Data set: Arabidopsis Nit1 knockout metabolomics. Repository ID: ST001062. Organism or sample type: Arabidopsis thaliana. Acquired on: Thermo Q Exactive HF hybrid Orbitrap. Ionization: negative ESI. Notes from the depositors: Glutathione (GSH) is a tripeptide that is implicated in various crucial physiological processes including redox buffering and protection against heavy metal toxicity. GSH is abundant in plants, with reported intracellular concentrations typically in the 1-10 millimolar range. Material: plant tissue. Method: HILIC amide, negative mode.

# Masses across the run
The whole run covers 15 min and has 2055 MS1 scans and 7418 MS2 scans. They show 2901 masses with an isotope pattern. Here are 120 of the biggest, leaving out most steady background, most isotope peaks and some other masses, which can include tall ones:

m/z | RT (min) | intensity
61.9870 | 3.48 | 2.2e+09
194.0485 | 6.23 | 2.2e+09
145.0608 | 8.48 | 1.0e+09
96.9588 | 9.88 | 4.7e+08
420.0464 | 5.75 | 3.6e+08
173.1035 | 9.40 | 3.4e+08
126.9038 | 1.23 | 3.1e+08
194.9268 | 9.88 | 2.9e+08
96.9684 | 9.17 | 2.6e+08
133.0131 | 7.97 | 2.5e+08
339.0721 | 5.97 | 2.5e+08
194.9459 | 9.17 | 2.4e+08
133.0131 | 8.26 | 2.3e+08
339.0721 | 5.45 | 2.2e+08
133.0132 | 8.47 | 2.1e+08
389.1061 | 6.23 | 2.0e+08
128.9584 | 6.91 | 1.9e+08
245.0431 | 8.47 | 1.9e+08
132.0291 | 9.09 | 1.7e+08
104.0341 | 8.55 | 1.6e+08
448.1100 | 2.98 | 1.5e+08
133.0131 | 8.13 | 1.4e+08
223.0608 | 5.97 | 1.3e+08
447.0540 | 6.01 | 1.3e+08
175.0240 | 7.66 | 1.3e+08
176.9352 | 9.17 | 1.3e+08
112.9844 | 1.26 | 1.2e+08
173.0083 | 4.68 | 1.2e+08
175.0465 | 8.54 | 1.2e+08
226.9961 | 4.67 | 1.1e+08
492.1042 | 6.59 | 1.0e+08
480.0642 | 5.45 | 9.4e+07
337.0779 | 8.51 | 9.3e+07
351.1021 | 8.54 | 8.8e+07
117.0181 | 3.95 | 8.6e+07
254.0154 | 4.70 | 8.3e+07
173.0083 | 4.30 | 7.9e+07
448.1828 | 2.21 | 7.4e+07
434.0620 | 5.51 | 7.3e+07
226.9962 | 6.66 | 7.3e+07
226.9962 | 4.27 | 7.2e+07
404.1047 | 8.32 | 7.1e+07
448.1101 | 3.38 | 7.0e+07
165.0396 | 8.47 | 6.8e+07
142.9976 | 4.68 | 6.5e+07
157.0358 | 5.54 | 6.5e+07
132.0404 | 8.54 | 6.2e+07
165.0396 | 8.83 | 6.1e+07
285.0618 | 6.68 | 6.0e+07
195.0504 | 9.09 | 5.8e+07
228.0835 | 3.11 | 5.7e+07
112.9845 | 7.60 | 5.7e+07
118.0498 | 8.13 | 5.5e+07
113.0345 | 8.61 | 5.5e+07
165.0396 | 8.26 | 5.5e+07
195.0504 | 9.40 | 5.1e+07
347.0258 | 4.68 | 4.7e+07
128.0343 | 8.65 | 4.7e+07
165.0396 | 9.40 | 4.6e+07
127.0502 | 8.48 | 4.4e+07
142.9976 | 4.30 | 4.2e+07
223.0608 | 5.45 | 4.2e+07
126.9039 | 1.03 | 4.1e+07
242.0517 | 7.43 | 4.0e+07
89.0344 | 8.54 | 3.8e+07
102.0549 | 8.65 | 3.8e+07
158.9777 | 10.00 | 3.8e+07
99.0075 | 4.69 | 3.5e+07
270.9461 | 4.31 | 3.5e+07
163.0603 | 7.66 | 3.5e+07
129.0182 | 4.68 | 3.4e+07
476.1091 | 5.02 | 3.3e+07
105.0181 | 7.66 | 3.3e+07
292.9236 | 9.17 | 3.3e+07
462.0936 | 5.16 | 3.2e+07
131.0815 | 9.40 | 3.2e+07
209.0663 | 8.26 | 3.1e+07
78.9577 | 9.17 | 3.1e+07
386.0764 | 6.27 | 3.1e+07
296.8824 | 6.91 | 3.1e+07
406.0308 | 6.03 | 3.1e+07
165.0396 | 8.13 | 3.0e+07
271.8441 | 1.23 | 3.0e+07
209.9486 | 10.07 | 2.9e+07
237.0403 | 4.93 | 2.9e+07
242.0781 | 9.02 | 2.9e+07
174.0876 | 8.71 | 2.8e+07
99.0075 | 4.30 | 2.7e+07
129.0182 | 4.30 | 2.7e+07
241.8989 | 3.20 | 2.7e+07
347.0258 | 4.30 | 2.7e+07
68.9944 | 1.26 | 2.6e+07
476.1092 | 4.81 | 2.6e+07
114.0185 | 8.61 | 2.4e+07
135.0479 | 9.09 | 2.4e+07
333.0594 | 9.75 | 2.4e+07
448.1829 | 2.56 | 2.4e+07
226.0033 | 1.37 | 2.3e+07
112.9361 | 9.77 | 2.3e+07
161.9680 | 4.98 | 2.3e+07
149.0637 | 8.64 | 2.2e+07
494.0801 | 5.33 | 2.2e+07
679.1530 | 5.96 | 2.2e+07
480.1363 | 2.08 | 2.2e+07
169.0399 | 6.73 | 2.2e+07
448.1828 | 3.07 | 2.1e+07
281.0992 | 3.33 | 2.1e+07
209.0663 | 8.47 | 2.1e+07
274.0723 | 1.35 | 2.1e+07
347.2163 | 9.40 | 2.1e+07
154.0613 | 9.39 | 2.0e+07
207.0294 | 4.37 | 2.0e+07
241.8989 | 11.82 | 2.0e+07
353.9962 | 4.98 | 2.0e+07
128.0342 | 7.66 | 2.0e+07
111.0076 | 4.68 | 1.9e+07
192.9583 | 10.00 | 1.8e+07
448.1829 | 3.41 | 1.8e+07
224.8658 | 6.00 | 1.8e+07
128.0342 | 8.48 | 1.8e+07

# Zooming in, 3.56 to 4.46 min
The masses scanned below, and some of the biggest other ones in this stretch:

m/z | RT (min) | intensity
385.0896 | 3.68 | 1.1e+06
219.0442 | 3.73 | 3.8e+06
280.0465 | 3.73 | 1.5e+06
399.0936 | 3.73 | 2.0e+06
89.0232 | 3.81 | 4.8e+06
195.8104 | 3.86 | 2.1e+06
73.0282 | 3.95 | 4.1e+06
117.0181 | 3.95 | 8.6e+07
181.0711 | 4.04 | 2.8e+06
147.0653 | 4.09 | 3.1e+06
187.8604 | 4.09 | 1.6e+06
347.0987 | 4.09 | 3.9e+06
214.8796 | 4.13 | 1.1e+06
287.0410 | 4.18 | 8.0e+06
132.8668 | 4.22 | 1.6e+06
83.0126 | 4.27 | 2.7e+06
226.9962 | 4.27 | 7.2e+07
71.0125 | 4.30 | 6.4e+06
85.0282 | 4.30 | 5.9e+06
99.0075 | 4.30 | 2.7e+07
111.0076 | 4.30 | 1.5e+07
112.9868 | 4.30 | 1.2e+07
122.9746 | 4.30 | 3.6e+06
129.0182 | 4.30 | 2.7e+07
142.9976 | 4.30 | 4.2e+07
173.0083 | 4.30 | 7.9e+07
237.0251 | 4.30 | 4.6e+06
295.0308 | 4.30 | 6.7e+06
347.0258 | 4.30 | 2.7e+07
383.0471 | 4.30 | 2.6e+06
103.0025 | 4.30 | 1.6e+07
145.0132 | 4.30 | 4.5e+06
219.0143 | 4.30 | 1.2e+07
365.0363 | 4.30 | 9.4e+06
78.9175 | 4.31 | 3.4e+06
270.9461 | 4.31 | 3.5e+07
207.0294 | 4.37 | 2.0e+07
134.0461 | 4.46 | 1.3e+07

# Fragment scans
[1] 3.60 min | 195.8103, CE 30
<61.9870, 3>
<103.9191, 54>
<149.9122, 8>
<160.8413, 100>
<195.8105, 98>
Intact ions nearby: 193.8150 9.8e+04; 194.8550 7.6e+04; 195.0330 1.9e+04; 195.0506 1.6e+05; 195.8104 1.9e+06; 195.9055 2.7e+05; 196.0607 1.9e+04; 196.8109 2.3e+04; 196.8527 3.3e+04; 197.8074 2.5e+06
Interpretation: Likely inorganic or metal-containing ion. A better scan would help confirm this. Confidence 0.78.

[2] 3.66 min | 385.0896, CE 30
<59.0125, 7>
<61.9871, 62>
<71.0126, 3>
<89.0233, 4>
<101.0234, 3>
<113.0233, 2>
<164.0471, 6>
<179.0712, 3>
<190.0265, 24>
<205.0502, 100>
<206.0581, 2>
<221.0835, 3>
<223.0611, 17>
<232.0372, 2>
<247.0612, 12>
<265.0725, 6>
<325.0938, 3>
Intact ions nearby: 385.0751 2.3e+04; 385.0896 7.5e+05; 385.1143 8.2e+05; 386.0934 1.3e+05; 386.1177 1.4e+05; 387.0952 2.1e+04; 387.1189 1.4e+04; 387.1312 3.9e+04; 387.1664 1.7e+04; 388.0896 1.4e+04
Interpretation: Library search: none. Ranked ion formulas (unconfirmed): C16H21N2O5S2-, score 0.16. Fragments with one fitting formula: 59.0125 C2H3O2-. The spectrum may be mixed.

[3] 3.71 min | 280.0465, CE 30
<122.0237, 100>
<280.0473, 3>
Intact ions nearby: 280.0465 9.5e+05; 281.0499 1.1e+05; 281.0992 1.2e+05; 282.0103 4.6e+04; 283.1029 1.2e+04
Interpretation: Ion C12H10NO7-, likely [M-H]- of C12H11NO7; structure open. Confidence 0.83. Likely class: Pyridines and derivatives.
Peaks: 122.0237 C6H4NO2-
Possible structures for C12H11NO7 [M-H]- (probability): O=C1OC(C(O)COC(=O)c2cccnc2)C(O)=C1O, p=0.46; O=C1OC(C(O)CO)C(OC(=O)c2cccnc2)=C1O, p=0.24; other, p=0.30

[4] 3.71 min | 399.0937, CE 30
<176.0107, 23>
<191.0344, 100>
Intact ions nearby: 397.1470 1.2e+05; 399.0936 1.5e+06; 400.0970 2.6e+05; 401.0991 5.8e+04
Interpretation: Tentatively Scopolin, COc1cc2ccc(=O)oc2cc1OC1OC(CO)C(O)C(O)C1O or a related isomer (C16H18O9, [M+HCOO]-). Confidence 0.57.
Peaks: 191.0344 C10H7O4-

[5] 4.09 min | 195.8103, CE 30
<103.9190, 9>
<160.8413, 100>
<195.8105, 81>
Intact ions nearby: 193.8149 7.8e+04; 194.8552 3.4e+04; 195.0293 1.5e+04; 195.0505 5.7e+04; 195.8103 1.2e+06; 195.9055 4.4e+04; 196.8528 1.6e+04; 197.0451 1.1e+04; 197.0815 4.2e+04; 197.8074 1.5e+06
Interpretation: Likely inorganic or metal-containing ion. Confidence 0.80.

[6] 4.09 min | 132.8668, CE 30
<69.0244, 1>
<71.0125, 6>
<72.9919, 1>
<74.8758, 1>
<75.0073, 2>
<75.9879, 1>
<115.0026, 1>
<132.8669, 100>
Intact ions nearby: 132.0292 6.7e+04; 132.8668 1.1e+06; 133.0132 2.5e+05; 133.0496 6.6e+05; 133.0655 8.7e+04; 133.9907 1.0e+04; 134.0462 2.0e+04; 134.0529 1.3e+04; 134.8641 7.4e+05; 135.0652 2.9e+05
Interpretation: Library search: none. No confident formula.

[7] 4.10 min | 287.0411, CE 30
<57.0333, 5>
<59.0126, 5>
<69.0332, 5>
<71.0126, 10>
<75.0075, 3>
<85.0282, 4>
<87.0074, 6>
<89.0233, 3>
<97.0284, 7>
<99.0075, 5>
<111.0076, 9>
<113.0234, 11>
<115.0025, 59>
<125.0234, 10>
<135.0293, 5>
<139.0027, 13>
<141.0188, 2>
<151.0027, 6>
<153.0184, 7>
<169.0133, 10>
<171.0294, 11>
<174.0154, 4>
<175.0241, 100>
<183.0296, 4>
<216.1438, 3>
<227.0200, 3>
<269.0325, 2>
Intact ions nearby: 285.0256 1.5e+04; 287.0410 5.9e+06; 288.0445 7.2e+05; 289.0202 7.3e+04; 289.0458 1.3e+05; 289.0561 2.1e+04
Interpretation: Best ion formula, uncertain: C11H11O9-. Confidence 0.76.
Peaks: 175.0241 C6H7O6-; 171.0294 C7H7O5-; 169.0133 C7H5O5-; 153.0184 C7H5O4-; 135.0293 C4H7O5-; 125.0234 C6H5O3-; 115.0025 C4H3O4-; 113.0234 C5H5O3-; 111.0076 C5H3O3-; 99.0075 C4H3O3-; 97.0284 C5H5O2-; 87.0074 C3H3O3-; 85.0282 C4H5O2-; 71.0126 C3H3O2-; 69.0332 C4H5O-; 59.0126 C2H3O2-; 57.0333 C3H5O-

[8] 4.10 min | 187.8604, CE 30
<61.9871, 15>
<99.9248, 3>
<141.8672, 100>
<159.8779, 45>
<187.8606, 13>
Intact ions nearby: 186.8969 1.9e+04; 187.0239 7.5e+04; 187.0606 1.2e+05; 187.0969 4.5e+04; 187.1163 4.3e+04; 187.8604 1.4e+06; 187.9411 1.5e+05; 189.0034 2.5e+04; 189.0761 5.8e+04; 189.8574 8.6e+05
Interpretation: Likely inorganic or metal-containing ion. Confidence 0.80.

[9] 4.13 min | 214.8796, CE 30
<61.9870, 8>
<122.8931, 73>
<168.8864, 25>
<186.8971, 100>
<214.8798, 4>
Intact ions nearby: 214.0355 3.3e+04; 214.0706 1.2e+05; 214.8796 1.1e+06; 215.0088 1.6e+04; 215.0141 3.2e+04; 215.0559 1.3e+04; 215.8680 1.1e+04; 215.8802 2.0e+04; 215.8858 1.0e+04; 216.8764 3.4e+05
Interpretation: Likely inorganic or metal-containing ion. Confidence 0.80.

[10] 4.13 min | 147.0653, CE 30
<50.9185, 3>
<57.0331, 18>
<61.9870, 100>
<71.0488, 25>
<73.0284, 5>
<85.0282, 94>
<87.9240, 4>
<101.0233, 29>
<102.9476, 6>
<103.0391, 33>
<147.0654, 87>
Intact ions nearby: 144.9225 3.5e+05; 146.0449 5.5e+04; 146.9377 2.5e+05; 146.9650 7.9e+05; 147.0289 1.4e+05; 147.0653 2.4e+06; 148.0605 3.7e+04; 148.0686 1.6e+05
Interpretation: Ion formula C6H11O4-; adduct and structure open. Confidence 1.00.
Peaks: 147.0654 precursor; 103.0391 C4H7O3-; 101.0233 C4H5O3-; 85.0282 C4H5O2-; 73.0284 C3H5O2-; 71.0488 C4H7O-; 57.0331 C3H5O-

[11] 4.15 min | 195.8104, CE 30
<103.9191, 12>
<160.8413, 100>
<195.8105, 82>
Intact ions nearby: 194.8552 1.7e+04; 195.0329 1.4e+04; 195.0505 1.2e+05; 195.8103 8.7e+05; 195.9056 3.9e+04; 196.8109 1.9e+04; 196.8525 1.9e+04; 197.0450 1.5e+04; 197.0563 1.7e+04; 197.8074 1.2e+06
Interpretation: Likely inorganic or metal-containing ion. Confidence 0.80.

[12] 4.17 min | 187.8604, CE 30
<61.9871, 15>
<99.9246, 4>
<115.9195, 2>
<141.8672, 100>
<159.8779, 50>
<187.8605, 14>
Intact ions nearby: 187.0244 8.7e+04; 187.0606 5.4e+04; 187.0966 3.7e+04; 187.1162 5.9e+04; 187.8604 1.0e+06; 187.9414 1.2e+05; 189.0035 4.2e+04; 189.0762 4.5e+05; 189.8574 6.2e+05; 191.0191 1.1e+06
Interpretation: Likely inorganic or metal-containing ion. Confidence 0.80.

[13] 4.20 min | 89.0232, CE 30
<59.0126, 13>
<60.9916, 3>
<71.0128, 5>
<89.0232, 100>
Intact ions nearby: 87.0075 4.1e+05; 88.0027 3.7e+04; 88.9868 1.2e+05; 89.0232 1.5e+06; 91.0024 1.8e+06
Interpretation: Ion C3H5O3-, likely [M-H]- of C3H6O3; structure open. Confidence 0.89.
Peaks: 89.0232 precursor; 71.0128 C3H3O2-; 60.9916 CHO3-; 59.0126 C2H3O2-
Possible structures for C3H6O3 [M-H]- (probability): 3-hydroxypropionic acid, O=C(O)CCO, p=0.25; Dihydroxyacetone, O=C(CO)CO, p=0.14; oxetane-2,2-diol, OC1(O)CCO1, p=0.03; other, p=0.58

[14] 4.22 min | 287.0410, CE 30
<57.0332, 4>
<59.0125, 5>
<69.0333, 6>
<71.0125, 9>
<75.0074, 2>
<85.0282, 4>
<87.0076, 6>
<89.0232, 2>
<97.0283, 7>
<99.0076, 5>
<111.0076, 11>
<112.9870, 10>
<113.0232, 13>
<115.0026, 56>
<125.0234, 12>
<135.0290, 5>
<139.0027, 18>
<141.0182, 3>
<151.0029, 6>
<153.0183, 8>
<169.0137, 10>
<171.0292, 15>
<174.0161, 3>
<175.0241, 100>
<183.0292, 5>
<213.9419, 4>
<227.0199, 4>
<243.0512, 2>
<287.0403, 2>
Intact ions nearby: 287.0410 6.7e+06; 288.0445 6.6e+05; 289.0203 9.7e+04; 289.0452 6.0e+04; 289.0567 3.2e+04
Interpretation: Best ion formula, uncertain: C11H11O9-. Confidence 0.76.
Peaks: 287.0403 precursor; 183.0292 C8H7O5-; 175.0241 C6H7O6-; 171.0292 C7H7O5-; 169.0137 C7H5O5-; 153.0183 C7H5O4-; 135.0290 C4H7O5-; 125.0234 C6H5O3-; 115.0026 C4H3O4-; 113.0232 C5H5O3-; 112.9870 C4HO4-; 111.0076 C5H3O3-; 99.0076 C4H3O3-; 97.0283 C5H5O2-; 87.0076 C3H3O3-; 85.0282 C4H5O2-; 71.0125 C3H3O2-; 69.0333 C4H5O-; 59.0125 C2H3O2-; 57.0332 C3H5O-

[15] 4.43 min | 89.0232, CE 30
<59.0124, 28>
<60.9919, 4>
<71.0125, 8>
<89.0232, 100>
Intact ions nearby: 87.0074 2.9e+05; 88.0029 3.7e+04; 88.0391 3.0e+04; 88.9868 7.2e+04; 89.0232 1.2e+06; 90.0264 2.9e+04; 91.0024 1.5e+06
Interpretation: Ion C3H5O3-, likely [M-H]- of C3H6O3; structure open. Confidence 0.89.
Peaks: 89.0232 precursor; 71.0125 C3H3O2-; 60.9919 CHO3-; 59.0124 C2H3O2-
Possible structures for C3H6O3 [M-H]- (probability): 3-hydroxypropionic acid, O=C(O)CCO, p=0.25; Dihydroxyacetone, O=C(CO)CO, p=0.14; oxetane-2,2-diol, OC1(O)CCO1, p=0.03; other, p=0.58

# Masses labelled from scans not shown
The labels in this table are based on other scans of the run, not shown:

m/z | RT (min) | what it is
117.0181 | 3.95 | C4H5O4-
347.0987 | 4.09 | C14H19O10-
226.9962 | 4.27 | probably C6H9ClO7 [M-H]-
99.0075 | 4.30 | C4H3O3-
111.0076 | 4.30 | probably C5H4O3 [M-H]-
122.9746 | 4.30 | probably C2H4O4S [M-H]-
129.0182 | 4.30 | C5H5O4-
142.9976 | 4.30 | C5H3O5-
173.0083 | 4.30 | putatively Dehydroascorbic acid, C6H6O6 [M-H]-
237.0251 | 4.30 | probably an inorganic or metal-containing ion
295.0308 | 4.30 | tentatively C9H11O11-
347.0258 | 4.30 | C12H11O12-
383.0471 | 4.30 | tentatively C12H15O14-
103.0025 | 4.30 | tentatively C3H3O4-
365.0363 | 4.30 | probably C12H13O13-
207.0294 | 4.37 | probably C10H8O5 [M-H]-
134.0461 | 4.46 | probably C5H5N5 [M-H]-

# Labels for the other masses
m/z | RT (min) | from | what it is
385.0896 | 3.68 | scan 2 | unassigned
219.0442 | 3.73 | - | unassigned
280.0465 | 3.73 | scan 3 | probably C12H11NO7 [M-H]-
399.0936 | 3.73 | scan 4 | tentatively Scopolin or an isomer, C16H18O9 [M+HCOO]-
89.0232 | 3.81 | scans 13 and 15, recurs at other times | probably C3H6O3 [M-H]- (perhaps background, or a peak's tail)
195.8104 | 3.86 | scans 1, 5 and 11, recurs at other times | probably an inorganic or metal-containing ion (perhaps background, or a peak's tail)
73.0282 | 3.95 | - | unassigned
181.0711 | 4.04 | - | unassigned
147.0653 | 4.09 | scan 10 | C6H11O4-
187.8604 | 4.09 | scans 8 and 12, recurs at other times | probably an inorganic or metal-containing ion (perhaps background, or a peak's tail)
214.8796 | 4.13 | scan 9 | probably an inorganic or metal-containing ion
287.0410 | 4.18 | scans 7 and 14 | tentatively C11H11O9-
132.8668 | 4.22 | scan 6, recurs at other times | unassigned (perhaps background, or a peak's tail)
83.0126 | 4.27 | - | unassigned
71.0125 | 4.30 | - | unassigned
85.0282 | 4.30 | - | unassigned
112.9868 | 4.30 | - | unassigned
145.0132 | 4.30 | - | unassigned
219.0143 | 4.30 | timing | probably [M+HCOO]- of the molecule that gives 173.0083 (putatively Dehydroascorbic acid)
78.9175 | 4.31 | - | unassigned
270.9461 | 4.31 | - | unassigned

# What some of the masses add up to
- At 4.30 min, 2 masses probably come from one molecule, putatively Dehydroascorbic acid (C6H6O6): 173.0083 [M-H]- and 219.0143 [M+HCOO]-.